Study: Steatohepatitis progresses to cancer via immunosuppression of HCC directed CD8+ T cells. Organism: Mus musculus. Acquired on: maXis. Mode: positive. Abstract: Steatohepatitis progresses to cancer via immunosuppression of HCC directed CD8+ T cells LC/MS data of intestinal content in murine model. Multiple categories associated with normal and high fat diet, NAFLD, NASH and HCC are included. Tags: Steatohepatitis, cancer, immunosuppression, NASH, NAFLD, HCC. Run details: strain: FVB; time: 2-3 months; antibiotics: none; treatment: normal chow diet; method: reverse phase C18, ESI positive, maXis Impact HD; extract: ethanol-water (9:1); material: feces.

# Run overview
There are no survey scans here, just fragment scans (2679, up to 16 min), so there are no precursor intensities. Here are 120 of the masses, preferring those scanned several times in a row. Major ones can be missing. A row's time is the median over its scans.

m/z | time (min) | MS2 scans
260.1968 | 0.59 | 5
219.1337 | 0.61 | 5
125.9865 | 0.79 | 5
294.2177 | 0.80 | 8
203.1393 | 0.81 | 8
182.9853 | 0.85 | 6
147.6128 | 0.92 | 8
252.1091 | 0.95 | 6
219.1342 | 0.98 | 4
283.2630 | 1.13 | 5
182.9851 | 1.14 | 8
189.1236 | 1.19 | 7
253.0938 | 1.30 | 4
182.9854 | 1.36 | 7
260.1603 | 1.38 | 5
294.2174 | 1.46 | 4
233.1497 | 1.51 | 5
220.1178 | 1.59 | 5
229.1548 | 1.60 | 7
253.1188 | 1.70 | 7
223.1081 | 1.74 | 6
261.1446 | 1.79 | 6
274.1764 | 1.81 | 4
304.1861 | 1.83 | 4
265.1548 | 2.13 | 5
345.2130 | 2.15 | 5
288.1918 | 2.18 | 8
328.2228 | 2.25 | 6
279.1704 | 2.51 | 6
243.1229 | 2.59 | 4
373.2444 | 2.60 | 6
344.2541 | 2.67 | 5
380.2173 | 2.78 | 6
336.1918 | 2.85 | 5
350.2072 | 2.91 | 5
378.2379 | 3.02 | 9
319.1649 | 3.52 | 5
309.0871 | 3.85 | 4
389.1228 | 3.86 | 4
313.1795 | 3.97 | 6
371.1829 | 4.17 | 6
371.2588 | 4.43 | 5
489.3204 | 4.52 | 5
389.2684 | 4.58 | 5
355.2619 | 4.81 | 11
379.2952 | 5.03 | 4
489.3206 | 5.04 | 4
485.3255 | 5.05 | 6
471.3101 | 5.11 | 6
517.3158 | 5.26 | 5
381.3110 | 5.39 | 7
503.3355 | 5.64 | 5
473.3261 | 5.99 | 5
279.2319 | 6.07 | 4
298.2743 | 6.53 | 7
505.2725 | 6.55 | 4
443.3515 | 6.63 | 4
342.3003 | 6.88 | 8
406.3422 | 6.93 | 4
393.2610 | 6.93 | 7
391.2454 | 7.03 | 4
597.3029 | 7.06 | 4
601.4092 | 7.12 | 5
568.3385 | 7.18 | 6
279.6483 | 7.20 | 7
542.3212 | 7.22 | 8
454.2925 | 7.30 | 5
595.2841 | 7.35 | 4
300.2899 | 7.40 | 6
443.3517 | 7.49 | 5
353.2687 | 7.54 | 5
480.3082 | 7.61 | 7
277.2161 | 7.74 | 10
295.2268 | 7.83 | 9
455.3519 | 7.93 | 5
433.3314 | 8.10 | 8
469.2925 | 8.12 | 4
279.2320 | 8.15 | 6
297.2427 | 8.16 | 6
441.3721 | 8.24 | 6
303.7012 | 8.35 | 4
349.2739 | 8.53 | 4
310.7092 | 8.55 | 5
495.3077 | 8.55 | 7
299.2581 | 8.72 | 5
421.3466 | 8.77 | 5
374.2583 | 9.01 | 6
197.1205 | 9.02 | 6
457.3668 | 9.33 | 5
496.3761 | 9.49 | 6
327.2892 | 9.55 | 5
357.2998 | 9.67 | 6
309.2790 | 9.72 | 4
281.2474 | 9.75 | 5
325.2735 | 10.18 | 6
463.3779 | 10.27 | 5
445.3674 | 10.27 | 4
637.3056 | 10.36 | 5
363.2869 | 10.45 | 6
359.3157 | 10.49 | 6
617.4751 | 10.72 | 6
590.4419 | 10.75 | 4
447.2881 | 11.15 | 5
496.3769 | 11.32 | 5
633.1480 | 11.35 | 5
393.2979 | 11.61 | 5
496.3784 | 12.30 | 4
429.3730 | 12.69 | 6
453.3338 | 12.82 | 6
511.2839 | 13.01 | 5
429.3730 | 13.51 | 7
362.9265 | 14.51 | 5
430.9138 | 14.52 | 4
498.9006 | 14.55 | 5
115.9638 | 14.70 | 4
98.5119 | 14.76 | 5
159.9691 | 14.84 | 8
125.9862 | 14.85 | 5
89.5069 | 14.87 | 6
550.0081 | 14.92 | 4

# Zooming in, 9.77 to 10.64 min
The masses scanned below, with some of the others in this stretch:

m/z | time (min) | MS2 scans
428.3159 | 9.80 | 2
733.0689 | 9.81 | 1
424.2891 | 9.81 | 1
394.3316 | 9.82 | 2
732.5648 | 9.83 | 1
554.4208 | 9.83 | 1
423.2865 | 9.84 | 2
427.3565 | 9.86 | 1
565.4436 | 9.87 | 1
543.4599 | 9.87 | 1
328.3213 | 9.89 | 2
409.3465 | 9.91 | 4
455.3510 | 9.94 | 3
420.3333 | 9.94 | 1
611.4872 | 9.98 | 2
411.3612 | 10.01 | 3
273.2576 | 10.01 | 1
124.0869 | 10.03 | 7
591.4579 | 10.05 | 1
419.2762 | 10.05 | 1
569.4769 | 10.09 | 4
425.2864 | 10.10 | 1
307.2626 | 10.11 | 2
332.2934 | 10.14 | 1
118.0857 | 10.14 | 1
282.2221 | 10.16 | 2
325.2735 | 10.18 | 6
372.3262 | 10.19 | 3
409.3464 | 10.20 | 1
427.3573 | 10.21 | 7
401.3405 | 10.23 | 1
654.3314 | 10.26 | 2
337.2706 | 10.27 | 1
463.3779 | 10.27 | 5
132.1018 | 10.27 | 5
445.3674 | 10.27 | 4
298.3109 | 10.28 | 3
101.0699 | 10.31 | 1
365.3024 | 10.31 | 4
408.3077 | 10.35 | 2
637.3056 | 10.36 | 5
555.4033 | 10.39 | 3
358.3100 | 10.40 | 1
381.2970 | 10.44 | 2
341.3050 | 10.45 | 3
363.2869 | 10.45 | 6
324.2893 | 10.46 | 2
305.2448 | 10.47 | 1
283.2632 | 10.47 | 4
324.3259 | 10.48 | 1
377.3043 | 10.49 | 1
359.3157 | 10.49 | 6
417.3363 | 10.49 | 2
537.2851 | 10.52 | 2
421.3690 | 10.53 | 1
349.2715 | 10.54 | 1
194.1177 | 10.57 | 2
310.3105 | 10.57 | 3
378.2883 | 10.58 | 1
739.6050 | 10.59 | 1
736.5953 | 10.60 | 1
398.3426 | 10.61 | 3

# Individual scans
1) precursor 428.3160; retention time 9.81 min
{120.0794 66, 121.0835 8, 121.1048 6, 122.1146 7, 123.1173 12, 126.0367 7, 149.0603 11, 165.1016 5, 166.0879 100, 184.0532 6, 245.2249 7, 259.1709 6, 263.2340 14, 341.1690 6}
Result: The ion is C27H42NO3+.

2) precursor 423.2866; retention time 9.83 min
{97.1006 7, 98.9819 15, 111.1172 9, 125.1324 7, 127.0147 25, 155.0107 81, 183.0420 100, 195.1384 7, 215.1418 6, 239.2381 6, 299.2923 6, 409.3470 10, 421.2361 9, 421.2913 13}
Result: C21H44O6P+; most likely C21H43O6P as [M+H]+. No structure assigned. This scan alone may not settle the call.

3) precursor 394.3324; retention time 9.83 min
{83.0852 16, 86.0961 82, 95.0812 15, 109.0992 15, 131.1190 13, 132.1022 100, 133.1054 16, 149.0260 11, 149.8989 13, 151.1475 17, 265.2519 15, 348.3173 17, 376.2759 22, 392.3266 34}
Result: Likely the lipid FA 18:2 amide of leucine (C24H43NO3, [M+H]+).

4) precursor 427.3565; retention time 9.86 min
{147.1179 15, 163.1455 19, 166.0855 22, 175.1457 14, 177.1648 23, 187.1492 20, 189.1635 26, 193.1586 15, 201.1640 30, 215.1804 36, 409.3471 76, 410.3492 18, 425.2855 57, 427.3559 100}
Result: The ion is C29H47O2+. This scan alone may not settle the call.

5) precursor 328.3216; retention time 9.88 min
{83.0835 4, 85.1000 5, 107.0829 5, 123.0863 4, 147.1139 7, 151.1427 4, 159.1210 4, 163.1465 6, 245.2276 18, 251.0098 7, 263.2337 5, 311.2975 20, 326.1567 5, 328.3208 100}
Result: Ion formula probably C20H42NO2+.

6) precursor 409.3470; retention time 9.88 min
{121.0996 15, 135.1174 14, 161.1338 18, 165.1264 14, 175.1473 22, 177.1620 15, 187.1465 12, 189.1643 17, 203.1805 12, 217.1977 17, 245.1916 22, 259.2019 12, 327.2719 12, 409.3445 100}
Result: Ion formula probably C29H45O+.

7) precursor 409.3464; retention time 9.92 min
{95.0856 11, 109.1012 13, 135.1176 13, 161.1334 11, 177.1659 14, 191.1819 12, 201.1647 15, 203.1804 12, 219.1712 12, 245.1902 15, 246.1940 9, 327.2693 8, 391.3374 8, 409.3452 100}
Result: The ion is C29H45O+. This scan alone may not settle the call.

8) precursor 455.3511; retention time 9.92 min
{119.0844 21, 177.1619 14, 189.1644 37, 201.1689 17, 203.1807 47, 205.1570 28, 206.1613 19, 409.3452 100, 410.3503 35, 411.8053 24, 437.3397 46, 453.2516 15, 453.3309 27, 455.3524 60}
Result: The ion is C30H47O3+.

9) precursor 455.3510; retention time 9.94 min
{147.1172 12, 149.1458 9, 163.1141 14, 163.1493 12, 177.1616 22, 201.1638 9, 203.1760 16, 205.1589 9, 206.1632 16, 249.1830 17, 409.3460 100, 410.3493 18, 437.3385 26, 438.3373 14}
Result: C30H47O3+; most likely C30H46O3 as [M+H]+. No structure assigned.

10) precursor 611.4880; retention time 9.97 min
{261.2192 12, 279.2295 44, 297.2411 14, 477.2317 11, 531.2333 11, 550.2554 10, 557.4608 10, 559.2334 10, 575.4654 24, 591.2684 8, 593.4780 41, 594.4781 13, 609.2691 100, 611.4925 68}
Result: Neutral losses: H2O to 593.4780, 2 H2O to 575.4654.

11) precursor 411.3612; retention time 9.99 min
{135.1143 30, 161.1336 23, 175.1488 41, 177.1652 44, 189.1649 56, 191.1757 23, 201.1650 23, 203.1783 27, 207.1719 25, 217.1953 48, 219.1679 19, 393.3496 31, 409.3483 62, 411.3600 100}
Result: Ion formula probably C29H47O+.

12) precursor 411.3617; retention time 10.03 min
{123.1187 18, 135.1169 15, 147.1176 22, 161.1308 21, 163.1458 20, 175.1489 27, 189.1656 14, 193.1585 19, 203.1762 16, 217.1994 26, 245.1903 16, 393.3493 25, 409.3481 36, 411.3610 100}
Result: The ion is C29H47O+.

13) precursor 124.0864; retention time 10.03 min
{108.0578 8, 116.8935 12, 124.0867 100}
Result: Ion formula probably C6H10N3+. This scan alone may not settle the call.

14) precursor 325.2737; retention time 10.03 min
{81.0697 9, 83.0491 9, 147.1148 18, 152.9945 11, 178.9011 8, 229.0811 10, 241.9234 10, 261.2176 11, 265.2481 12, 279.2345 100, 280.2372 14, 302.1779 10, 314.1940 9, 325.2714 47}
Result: Ion formula probably C20H37O3+.

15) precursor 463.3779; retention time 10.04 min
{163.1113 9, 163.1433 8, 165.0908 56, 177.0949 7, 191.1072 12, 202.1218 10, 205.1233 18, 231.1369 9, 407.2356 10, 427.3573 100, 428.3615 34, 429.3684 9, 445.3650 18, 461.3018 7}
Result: The ion is C29H51O4+. This scan alone may not settle the call.

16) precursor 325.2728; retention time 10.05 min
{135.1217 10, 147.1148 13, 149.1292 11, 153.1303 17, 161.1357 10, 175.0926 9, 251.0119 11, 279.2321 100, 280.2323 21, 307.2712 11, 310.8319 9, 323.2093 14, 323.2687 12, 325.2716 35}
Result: Ion formula probably C20H37O3+.

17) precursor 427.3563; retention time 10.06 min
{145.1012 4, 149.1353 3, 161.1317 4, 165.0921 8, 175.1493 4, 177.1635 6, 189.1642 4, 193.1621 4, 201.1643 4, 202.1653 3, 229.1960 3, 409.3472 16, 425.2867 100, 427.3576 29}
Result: Ion formula probably C29H47O2+. This scan alone may not settle the call. Some main peaks are unassigned, so the spectrum may be mixed.

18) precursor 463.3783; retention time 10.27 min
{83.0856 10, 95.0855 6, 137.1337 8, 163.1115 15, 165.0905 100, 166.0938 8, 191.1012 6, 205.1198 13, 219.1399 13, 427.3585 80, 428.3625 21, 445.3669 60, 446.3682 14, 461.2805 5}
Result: The ion is C29H51O4+. Class: Prenol lipids.

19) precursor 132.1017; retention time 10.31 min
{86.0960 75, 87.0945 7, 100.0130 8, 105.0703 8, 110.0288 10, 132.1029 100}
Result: C6H14NO2+; most likely C6H13NO2 as [M+H]+. No structure assigned. Class: Carboxylic acids and derivatives.
Possible structures for C6H13NO2 [M+H]+ (probability):
  Leucine, CC(C)CC(N)C(=O)O: 0.36
  Isoleucine, CCC(C)C(N)C(=O)O: 0.06
  other: 0.58

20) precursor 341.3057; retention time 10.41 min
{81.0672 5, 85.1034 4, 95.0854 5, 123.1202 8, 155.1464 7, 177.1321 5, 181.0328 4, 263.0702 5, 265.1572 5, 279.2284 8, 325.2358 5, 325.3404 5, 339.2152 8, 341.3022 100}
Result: By mass alone: 95.0854 C7H11+.

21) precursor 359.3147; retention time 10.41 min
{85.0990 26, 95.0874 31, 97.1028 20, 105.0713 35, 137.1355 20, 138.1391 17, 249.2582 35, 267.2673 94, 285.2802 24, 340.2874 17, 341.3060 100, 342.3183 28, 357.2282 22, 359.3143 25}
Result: A weak lead: MG 18:0, C21H42O4, [M+H]+.

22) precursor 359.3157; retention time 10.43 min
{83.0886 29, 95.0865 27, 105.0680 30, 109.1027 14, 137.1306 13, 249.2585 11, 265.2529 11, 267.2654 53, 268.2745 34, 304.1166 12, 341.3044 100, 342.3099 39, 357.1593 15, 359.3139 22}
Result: A weak lead: MG 18:0, C21H42O4, [M+H]+.

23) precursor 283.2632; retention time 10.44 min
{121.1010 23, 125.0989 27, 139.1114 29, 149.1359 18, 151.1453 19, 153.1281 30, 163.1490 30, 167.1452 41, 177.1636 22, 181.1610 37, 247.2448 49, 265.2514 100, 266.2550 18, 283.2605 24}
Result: The ion is C18H35O2+. Some main peaks are unassigned, so the spectrum may be mixed.

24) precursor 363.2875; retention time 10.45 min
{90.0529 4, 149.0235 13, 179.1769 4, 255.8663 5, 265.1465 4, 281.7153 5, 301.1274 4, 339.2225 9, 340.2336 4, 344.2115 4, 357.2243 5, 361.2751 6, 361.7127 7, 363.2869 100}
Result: Ion formula probably C21H40NaO3+. Another ion of the same compound would help confirm this.

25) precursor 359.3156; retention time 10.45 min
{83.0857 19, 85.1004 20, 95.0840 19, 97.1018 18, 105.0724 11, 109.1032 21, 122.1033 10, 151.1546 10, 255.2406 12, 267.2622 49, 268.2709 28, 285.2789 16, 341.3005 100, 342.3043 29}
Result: The ion is C21H43O4+.

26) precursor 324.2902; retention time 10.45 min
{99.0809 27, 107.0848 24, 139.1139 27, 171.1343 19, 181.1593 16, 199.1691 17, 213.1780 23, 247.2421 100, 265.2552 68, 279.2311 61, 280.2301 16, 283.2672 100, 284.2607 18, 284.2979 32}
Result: Ion formula probably C20H38NO2+.

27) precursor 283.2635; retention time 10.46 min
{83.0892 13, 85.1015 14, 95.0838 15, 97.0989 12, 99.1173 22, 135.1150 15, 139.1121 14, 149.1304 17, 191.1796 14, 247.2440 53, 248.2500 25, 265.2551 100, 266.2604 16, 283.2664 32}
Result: The ion is C18H35O2+.

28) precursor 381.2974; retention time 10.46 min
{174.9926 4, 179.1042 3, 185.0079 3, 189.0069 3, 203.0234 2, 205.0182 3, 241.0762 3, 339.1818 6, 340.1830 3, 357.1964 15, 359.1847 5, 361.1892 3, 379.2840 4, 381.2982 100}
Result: Comes out with scan 21, and together they fit one molecule, C21H42O4, as [M+H]+ there and [M+Na]+ here. The ion is then C21H42NaO4+.

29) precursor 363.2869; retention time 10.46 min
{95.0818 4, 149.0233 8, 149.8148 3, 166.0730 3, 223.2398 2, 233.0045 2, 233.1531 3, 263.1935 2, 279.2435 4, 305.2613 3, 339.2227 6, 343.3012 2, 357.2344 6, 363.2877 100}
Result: Ion formula probably C21H40NaO3+. Another ion of the same compound would help confirm this.

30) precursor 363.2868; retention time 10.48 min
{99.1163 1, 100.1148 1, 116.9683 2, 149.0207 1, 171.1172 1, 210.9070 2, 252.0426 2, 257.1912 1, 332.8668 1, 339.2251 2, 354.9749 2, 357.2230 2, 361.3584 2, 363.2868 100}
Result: Ion formula probably C21H40NaO3+. Another ion of the same compound would help confirm this.

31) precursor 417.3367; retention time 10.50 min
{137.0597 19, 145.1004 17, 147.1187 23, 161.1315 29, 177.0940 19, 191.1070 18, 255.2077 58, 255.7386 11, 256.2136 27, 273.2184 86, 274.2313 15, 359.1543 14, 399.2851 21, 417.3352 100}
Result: Ion formula probably C27H45O3+. This scan alone may not settle the call. Some main peaks are unassigned, so the spectrum may be mixed.

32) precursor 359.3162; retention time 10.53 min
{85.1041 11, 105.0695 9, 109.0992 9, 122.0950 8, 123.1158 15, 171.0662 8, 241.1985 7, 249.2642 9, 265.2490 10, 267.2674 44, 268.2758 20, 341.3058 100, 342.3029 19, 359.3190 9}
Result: A weak lead: MG 18:0, C21H42O4, [M+H]+.

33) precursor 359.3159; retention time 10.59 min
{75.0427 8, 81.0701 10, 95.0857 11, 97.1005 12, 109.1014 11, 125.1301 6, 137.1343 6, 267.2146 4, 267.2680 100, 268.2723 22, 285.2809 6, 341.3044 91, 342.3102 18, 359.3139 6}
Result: Likely the lipid MG 18:0 (C21H42O4, [M+H]+).

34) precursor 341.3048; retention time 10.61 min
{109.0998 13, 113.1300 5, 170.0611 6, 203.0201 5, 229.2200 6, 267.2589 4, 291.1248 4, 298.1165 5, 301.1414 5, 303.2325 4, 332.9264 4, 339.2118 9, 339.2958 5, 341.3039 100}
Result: The ion is C21H41O3+. This scan alone may not settle the call.

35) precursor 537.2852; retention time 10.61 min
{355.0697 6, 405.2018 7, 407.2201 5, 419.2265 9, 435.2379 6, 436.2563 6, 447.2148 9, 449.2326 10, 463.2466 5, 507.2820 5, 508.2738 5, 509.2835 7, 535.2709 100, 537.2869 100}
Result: Ion formula probably C33H37N4O3+.

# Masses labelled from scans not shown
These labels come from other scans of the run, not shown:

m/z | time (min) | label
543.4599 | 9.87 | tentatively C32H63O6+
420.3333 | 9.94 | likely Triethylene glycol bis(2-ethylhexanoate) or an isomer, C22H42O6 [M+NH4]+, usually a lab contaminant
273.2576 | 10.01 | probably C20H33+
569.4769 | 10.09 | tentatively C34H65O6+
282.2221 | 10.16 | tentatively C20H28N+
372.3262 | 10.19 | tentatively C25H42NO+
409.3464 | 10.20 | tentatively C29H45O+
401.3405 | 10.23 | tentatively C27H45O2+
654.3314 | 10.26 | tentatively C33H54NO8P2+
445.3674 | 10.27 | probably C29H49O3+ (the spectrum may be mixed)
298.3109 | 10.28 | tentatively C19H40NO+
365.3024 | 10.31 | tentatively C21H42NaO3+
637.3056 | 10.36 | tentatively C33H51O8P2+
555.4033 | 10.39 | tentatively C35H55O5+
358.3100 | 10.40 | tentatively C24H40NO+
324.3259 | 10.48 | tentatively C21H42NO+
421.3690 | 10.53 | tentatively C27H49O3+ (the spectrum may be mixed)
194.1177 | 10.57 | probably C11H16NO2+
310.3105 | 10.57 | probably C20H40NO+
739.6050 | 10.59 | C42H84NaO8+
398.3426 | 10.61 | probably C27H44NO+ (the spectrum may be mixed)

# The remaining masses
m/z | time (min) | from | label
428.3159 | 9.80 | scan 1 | probably C27H42NO3+
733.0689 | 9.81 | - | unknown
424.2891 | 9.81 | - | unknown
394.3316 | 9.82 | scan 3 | likely FA 18:2 amide of leucine, C24H43NO3 [M+H]+
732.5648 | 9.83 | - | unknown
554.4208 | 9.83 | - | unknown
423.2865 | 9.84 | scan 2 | probably C21H43O6P [M+H]+
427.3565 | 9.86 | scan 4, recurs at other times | probably C29H47O2+ (perhaps background, or a peak's tail)
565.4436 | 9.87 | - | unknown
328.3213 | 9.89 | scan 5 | tentatively C20H42NO2+
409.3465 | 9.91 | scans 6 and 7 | tentatively C29H45O+
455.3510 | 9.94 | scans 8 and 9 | probably C30H46O3 [M+H]+
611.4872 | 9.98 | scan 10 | unknown
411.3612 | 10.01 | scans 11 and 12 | tentatively C29H47O+
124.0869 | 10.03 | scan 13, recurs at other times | tentatively C6H10N3+ (perhaps background, or a peak's tail)
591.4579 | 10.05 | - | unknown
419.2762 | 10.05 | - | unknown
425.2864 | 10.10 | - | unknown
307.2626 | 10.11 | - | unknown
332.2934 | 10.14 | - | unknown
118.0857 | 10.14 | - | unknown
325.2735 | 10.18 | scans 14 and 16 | tentatively C20H37O3+
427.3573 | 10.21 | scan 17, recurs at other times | tentatively C29H47O2+ (the spectrum may be mixed) (perhaps background, or a peak's tail)
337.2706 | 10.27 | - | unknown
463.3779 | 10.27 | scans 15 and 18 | probably C29H51O4+
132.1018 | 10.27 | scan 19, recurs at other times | probably C6H13NO2 [M+H]+ (perhaps background, or a peak's tail)
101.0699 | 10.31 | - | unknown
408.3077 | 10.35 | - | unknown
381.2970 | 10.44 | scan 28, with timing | probably [M+Na]+ of the molecule that gives 359.3157 (likely MG 18:0)
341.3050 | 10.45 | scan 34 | probably C21H41O3+
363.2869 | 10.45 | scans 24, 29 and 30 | tentatively C21H40NaO3+
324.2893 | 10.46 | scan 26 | tentatively C20H38NO2+
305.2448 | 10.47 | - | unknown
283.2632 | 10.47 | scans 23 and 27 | probably C18H35O2+ (the spectrum may be mixed)
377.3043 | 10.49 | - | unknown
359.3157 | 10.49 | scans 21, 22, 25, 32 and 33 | likely MG 18:0, C21H42O4 [M+H]+
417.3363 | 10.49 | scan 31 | tentatively C27H45O3+ (the spectrum may be mixed)
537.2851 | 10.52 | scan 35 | tentatively C33H37N4O3+
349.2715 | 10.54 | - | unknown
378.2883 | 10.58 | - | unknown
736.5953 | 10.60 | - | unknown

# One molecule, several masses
- At 10.49 min, 2 masses probably come from one molecule, likely MG 18:0 (C21H42O4): 359.3157 [M+H]+ and 381.2970 [M+Na]+.